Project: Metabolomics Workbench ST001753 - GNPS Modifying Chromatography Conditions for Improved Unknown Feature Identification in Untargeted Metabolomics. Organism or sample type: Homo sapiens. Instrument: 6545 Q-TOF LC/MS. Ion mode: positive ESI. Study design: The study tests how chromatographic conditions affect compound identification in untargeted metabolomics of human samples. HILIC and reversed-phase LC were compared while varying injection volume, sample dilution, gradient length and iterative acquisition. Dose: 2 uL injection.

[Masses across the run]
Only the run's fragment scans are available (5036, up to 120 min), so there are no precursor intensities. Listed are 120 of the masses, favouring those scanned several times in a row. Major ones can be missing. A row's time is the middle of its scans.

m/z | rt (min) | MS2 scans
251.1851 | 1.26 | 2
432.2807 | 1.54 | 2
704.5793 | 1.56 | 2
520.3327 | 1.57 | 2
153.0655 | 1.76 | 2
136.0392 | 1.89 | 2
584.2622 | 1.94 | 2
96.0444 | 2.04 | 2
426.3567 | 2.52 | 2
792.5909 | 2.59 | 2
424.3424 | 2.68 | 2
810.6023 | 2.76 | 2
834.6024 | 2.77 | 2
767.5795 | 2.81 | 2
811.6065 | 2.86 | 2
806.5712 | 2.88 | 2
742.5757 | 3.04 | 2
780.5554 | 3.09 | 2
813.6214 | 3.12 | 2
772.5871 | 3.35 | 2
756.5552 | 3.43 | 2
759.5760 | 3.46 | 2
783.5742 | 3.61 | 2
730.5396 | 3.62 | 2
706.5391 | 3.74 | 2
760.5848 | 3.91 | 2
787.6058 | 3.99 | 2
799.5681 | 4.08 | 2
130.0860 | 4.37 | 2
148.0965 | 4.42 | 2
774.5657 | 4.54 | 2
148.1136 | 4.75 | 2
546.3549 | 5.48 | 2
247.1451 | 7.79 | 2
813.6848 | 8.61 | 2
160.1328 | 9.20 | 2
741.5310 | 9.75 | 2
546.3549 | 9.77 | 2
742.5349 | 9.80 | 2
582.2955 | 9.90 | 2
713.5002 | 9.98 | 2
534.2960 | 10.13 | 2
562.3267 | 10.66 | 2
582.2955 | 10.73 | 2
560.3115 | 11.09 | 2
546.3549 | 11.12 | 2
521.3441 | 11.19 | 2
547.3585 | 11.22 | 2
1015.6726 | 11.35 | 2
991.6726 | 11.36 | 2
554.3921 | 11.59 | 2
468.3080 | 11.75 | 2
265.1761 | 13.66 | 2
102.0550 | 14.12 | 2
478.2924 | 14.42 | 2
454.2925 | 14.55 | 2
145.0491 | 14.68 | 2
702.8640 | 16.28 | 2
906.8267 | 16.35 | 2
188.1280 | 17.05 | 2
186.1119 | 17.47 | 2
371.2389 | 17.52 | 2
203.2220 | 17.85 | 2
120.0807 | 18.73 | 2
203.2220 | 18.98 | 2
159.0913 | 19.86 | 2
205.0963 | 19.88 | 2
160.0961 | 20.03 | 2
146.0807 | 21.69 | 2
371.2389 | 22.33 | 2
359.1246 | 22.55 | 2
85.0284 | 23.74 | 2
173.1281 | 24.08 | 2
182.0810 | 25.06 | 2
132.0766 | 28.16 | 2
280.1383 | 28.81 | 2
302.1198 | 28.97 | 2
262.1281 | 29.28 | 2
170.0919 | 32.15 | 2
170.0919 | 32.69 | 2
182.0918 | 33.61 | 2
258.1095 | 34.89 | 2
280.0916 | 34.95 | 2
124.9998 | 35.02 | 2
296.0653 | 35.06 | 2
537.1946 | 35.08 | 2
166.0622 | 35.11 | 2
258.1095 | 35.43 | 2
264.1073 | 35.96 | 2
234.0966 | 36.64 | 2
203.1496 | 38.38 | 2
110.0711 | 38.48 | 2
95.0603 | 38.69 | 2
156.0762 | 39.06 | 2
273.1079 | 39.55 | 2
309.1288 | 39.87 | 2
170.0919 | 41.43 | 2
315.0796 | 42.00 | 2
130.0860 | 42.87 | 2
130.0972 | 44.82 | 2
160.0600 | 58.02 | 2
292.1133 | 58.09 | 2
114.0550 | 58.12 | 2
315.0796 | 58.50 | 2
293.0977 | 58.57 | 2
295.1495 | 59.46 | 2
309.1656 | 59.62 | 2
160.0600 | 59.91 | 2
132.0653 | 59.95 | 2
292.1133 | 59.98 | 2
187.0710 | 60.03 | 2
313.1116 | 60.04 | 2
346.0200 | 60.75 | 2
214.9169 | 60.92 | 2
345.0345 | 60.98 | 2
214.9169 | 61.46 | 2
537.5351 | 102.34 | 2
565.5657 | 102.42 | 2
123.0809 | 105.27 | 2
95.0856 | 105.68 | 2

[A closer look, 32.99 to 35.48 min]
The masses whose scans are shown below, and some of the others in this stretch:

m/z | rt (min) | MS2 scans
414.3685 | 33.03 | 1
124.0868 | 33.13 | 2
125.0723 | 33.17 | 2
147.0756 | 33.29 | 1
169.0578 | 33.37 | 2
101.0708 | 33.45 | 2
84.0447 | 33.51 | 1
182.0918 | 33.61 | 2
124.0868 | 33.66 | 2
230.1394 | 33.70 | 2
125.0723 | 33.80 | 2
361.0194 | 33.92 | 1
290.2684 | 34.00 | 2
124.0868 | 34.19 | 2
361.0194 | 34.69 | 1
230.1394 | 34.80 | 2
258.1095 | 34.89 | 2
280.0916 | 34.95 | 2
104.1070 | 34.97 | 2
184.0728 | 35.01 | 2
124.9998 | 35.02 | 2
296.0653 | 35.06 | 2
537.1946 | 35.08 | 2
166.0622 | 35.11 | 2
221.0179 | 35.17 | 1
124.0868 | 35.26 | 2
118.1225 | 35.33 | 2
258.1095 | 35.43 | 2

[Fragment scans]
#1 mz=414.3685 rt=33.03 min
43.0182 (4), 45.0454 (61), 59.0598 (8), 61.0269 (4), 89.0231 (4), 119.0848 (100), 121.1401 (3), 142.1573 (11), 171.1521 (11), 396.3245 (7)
Fragments with one fitting formula: 119.0848 C9H11+, 59.0598 C2H7N2+. Formula candidates: C23H48N3O3+, score 0.52. If right, neutral C23H47N3O3, [M+H]+.

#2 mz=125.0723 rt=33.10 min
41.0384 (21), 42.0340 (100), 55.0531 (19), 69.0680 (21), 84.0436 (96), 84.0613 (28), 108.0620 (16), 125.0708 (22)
Composition C6H9N2O+; not identified further.

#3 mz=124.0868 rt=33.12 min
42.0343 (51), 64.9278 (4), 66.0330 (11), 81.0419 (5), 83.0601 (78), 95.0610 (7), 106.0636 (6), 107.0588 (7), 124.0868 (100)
Composition C6H10N3+; not identified further. Possibly formed in the source.

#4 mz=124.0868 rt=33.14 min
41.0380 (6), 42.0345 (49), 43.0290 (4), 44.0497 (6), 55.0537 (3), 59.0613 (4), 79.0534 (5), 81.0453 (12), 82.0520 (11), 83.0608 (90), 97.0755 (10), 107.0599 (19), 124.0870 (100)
Composition C6H10N3+; not identified further. Possibly formed in the source.

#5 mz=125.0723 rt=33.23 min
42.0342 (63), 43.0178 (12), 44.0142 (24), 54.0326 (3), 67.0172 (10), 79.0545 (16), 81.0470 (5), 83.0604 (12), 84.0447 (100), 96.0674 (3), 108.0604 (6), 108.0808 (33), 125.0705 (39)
Composition C6H9N2O+; not identified further.

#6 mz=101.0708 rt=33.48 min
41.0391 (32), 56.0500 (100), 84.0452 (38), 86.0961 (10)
Composition C4H9N2O+; not identified further.

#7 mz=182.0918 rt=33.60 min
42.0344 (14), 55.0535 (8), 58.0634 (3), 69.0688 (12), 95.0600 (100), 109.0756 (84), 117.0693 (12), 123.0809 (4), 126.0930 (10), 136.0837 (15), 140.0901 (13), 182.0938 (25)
C8H12N3O2+; most likely C8H11N3O2 as [M+H]+. No structure assigned. Class: Carboxylic acids and derivatives.
Chance of each structure for C8H11N3O2 [M+H]+:
- CC1NC(C(=O)O)Cc2[nH]cnc21: 36%
- CC1(C(=O)O)Cc2nc[nH]c2CN1: 10%
- CC1(C(=O)O)NCCc2[nH]cnc21: 4%
- Cn1cnc2c1CC(C(=O)O)NC2: 3%
- not listed: 47%

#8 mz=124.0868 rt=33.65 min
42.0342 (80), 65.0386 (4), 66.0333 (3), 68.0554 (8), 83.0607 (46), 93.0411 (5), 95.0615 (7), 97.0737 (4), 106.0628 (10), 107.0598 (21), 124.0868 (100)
Composition C6H10N3+; not identified further. Possibly formed in the source.

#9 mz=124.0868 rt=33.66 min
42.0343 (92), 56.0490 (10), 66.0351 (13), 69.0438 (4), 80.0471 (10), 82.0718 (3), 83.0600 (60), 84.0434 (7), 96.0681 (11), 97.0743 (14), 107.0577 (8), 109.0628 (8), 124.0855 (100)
Composition C6H10N3+; not identified further. Possibly formed in the source.

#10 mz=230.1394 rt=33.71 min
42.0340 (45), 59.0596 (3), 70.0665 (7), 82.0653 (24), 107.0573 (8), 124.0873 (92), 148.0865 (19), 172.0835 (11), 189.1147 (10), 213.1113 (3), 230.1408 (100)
Composition C12H16N5+; not identified further. Class: Diazines.

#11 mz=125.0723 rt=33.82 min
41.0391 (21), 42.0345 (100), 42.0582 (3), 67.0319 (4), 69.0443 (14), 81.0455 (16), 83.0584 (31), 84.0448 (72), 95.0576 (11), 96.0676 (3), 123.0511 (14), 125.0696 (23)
Composition C6H9N2O+; not identified further.

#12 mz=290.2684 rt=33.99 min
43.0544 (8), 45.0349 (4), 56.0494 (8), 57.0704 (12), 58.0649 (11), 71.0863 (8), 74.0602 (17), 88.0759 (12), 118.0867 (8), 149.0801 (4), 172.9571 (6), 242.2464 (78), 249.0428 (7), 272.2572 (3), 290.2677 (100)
Composition C16H36NO3+; not identified further. Class: Organonitrogen compounds.

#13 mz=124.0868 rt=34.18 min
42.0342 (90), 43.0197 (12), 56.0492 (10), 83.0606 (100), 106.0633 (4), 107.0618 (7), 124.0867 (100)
Composition C6H10N3+; not identified further. Possibly formed in the source.

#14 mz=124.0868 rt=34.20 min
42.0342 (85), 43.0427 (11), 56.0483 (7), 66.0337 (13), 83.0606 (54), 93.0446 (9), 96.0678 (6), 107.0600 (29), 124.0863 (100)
Composition C6H10N3+; not identified further. Possibly formed in the source.

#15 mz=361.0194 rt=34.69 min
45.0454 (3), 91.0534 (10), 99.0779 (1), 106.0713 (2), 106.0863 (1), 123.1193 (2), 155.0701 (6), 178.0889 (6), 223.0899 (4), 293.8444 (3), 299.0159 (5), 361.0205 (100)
Fragments with one fitting formula: 155.0701 C8H11O3+, 106.0863 C4H12NO2+, 91.0534 C7H7+. Often a marker: 91.0534 (benzyl or tropylium); isomers are possible.

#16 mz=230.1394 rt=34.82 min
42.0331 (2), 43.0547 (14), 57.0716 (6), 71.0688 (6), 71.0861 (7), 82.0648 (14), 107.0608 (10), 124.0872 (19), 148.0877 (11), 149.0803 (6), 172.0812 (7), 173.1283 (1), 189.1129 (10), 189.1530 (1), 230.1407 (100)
Composition C12H16N5+; not identified further. Class: Diazines.

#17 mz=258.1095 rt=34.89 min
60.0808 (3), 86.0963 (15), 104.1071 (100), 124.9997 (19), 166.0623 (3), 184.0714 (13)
Putatively Glycero-3-phosphocholine (C8H20NO6P, [M+H]+): C(O)C(O)COP(=O)([O-])OCC[N+](C)(C)C. (Lipids and lipid-like molecules / Glycerophospholipids)

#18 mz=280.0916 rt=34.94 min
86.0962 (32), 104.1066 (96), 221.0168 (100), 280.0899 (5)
Appears at about the same time as scan 17, and the two masses fit one molecule, C8H20NO6P, as [M+H]+ there and [M+Na]+ here. Glycero-3-phosphocholine, C[N+](C)(C)CCOP(=O)([O-])OCC(O)CO; C8H20NO6P, [M+Na]+. No standard was run. Class: Glycerophospholipids.
Chance of each structure for C8H20NO6P [M+Na]+:
- Glycero-3-phosphocholine, C[N+](C)(C)CCOP(=O)([O-])OCC(O)CO: 98%
- not listed: 2%

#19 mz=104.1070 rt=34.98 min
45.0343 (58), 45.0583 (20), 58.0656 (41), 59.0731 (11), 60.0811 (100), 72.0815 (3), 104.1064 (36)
Putatively Choline (C5H14NO, [M]+): C(O)C[N+](C)(C)C. (Organic nitrogen compounds / Organonitrogen compounds)

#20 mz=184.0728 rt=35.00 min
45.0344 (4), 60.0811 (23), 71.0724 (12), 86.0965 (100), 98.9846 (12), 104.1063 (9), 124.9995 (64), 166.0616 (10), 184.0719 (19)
Composition C5H15NO4P+; not identified further.

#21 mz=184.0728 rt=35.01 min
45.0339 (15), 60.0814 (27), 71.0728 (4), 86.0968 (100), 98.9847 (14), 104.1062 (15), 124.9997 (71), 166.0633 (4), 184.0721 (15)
Composition C5H15NO4P+; not identified further.

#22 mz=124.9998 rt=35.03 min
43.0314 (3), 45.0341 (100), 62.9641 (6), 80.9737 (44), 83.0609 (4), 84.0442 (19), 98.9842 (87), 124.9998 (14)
Composition C2H6O4P+; not identified further. Possibly formed in the source.

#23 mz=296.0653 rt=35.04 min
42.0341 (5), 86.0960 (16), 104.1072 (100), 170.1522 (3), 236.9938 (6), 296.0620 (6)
Glycero-3-phosphocholine, C[N+](C)(C)CCOP(=O)([O-])OCC(O)CO; C8H20NO6P, [M+K]+. No standard was run. Class: Glycerophospholipids.
Chance of each structure for C8H20NO6P [M+K]+:
- Glycero-3-phosphocholine, C[N+](C)(C)CCOP(=O)([O-])OCC(O)CO: 94%
- not listed: 6%

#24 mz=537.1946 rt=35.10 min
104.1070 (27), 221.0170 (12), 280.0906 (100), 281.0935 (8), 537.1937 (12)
Comes out with scan 23, and together they fit one molecule, C8H20NO6P, as [M+K]+ there and [2M+Na]+ here. That would make the ion C16H40N2NaO12P2+.

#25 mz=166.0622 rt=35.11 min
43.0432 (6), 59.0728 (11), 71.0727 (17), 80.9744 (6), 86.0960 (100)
Composition C5H13NO3P+; not identified further. This ion alone may not settle the call.

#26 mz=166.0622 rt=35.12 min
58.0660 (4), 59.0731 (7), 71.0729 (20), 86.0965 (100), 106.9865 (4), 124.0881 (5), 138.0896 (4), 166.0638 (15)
Composition C5H13NO3P+; not identified further. This ion alone may not settle the call.

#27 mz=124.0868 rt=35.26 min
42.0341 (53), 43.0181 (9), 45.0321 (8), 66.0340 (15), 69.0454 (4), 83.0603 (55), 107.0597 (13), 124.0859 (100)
Composition C6H10N3+; not identified further.

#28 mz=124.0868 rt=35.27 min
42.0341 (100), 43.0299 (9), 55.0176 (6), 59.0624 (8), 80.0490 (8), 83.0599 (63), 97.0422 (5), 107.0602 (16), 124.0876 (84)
Composition C6H10N3+; not identified further.

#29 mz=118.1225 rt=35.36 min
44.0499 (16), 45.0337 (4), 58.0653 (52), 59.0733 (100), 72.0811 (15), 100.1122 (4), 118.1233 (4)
Composition C6H16NO+; not identified further. Class: Organonitrogen compounds.

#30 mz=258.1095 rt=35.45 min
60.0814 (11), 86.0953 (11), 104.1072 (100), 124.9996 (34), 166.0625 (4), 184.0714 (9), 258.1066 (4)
Neutral formula C8H20NO6P ([M+H]+); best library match Glycero-3-phosphocholine, SMILES C[N+](C)(C)CCOP(=O)([O-])OCC(O)CO.

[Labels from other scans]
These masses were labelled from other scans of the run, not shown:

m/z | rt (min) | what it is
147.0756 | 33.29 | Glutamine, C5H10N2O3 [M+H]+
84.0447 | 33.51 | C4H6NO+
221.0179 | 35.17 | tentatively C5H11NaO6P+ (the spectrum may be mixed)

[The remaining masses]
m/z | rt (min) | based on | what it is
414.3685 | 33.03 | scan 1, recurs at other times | no label (perhaps background, or a peak's tail)
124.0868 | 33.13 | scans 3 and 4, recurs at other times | C6H10N3+ (perhaps background, or a peak's tail)
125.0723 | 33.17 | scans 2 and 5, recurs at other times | C6H9N2O+ (perhaps background, or a peak's tail)
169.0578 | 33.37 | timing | probably [M+Na]+ of the molecule that gives 147.0756 (Glutamine)
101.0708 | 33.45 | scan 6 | C4H9N2O+
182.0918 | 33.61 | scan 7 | probably C8H11N3O2 [M+H]+
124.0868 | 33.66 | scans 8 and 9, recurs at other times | C6H10N3+ (perhaps background, or a peak's tail)
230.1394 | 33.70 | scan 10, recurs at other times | C12H16N5+ (perhaps background, or a peak's tail)
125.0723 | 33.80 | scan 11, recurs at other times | C6H9N2O+ (perhaps background, or a peak's tail)
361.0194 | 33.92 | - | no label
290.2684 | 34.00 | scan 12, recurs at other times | C16H36NO3+ (perhaps background, or a peak's tail)
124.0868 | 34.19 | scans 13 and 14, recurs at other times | C6H10N3+ (perhaps background, or a peak's tail)
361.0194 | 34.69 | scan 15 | no label
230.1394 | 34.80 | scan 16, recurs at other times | C12H16N5+ (perhaps background, or a peak's tail)
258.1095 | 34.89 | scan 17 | putatively Glycero-3-phosphocholine, C8H20NO6P [M+H]+
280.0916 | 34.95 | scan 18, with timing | probably [M+Na]+ of the molecule that gives 258.1095 (putatively Glycero-3-phosphocholine)
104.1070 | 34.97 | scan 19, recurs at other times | putatively Choline, C5H14NO [M]+ (perhaps background, or a peak's tail)
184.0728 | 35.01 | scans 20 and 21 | C5H15NO4P+
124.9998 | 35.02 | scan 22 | C2H6O4P+
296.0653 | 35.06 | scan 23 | Glycero-3-phosphocholine, C8H20NO6P [M+K]+
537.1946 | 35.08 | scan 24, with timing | probably [2M+Na]+ of the molecule that gives 296.0653 (Glycero-3-phosphocholine)
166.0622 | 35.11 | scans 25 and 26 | probably C5H13NO3P+
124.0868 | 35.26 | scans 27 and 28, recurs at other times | C6H10N3+ (perhaps background, or a peak's tail)
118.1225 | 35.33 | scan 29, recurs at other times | C6H16NO+ (perhaps background, or a peak's tail)
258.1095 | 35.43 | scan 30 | putatively Glycero-3-phosphocholine, C8H20NO6P [M+H]+

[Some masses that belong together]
- At 33.29 min, 2 masses probably come from one molecule, Glutamine (C5H10N2O3): 147.0756 [M+H]+ and 169.0578 [M+Na]+.
- At 34.89 min, 2 masses probably come from one molecule, putatively Glycero-3-phosphocholine (C8H20NO6P): 258.1095 [M+H]+ and 280.0916 [M+Na]+.
- At 35.06 min, 2 masses probably come from one molecule, Glycero-3-phosphocholine (C8H20NO6P): 296.0653 [M+K]+ and 537.1946 [2M+Na]+.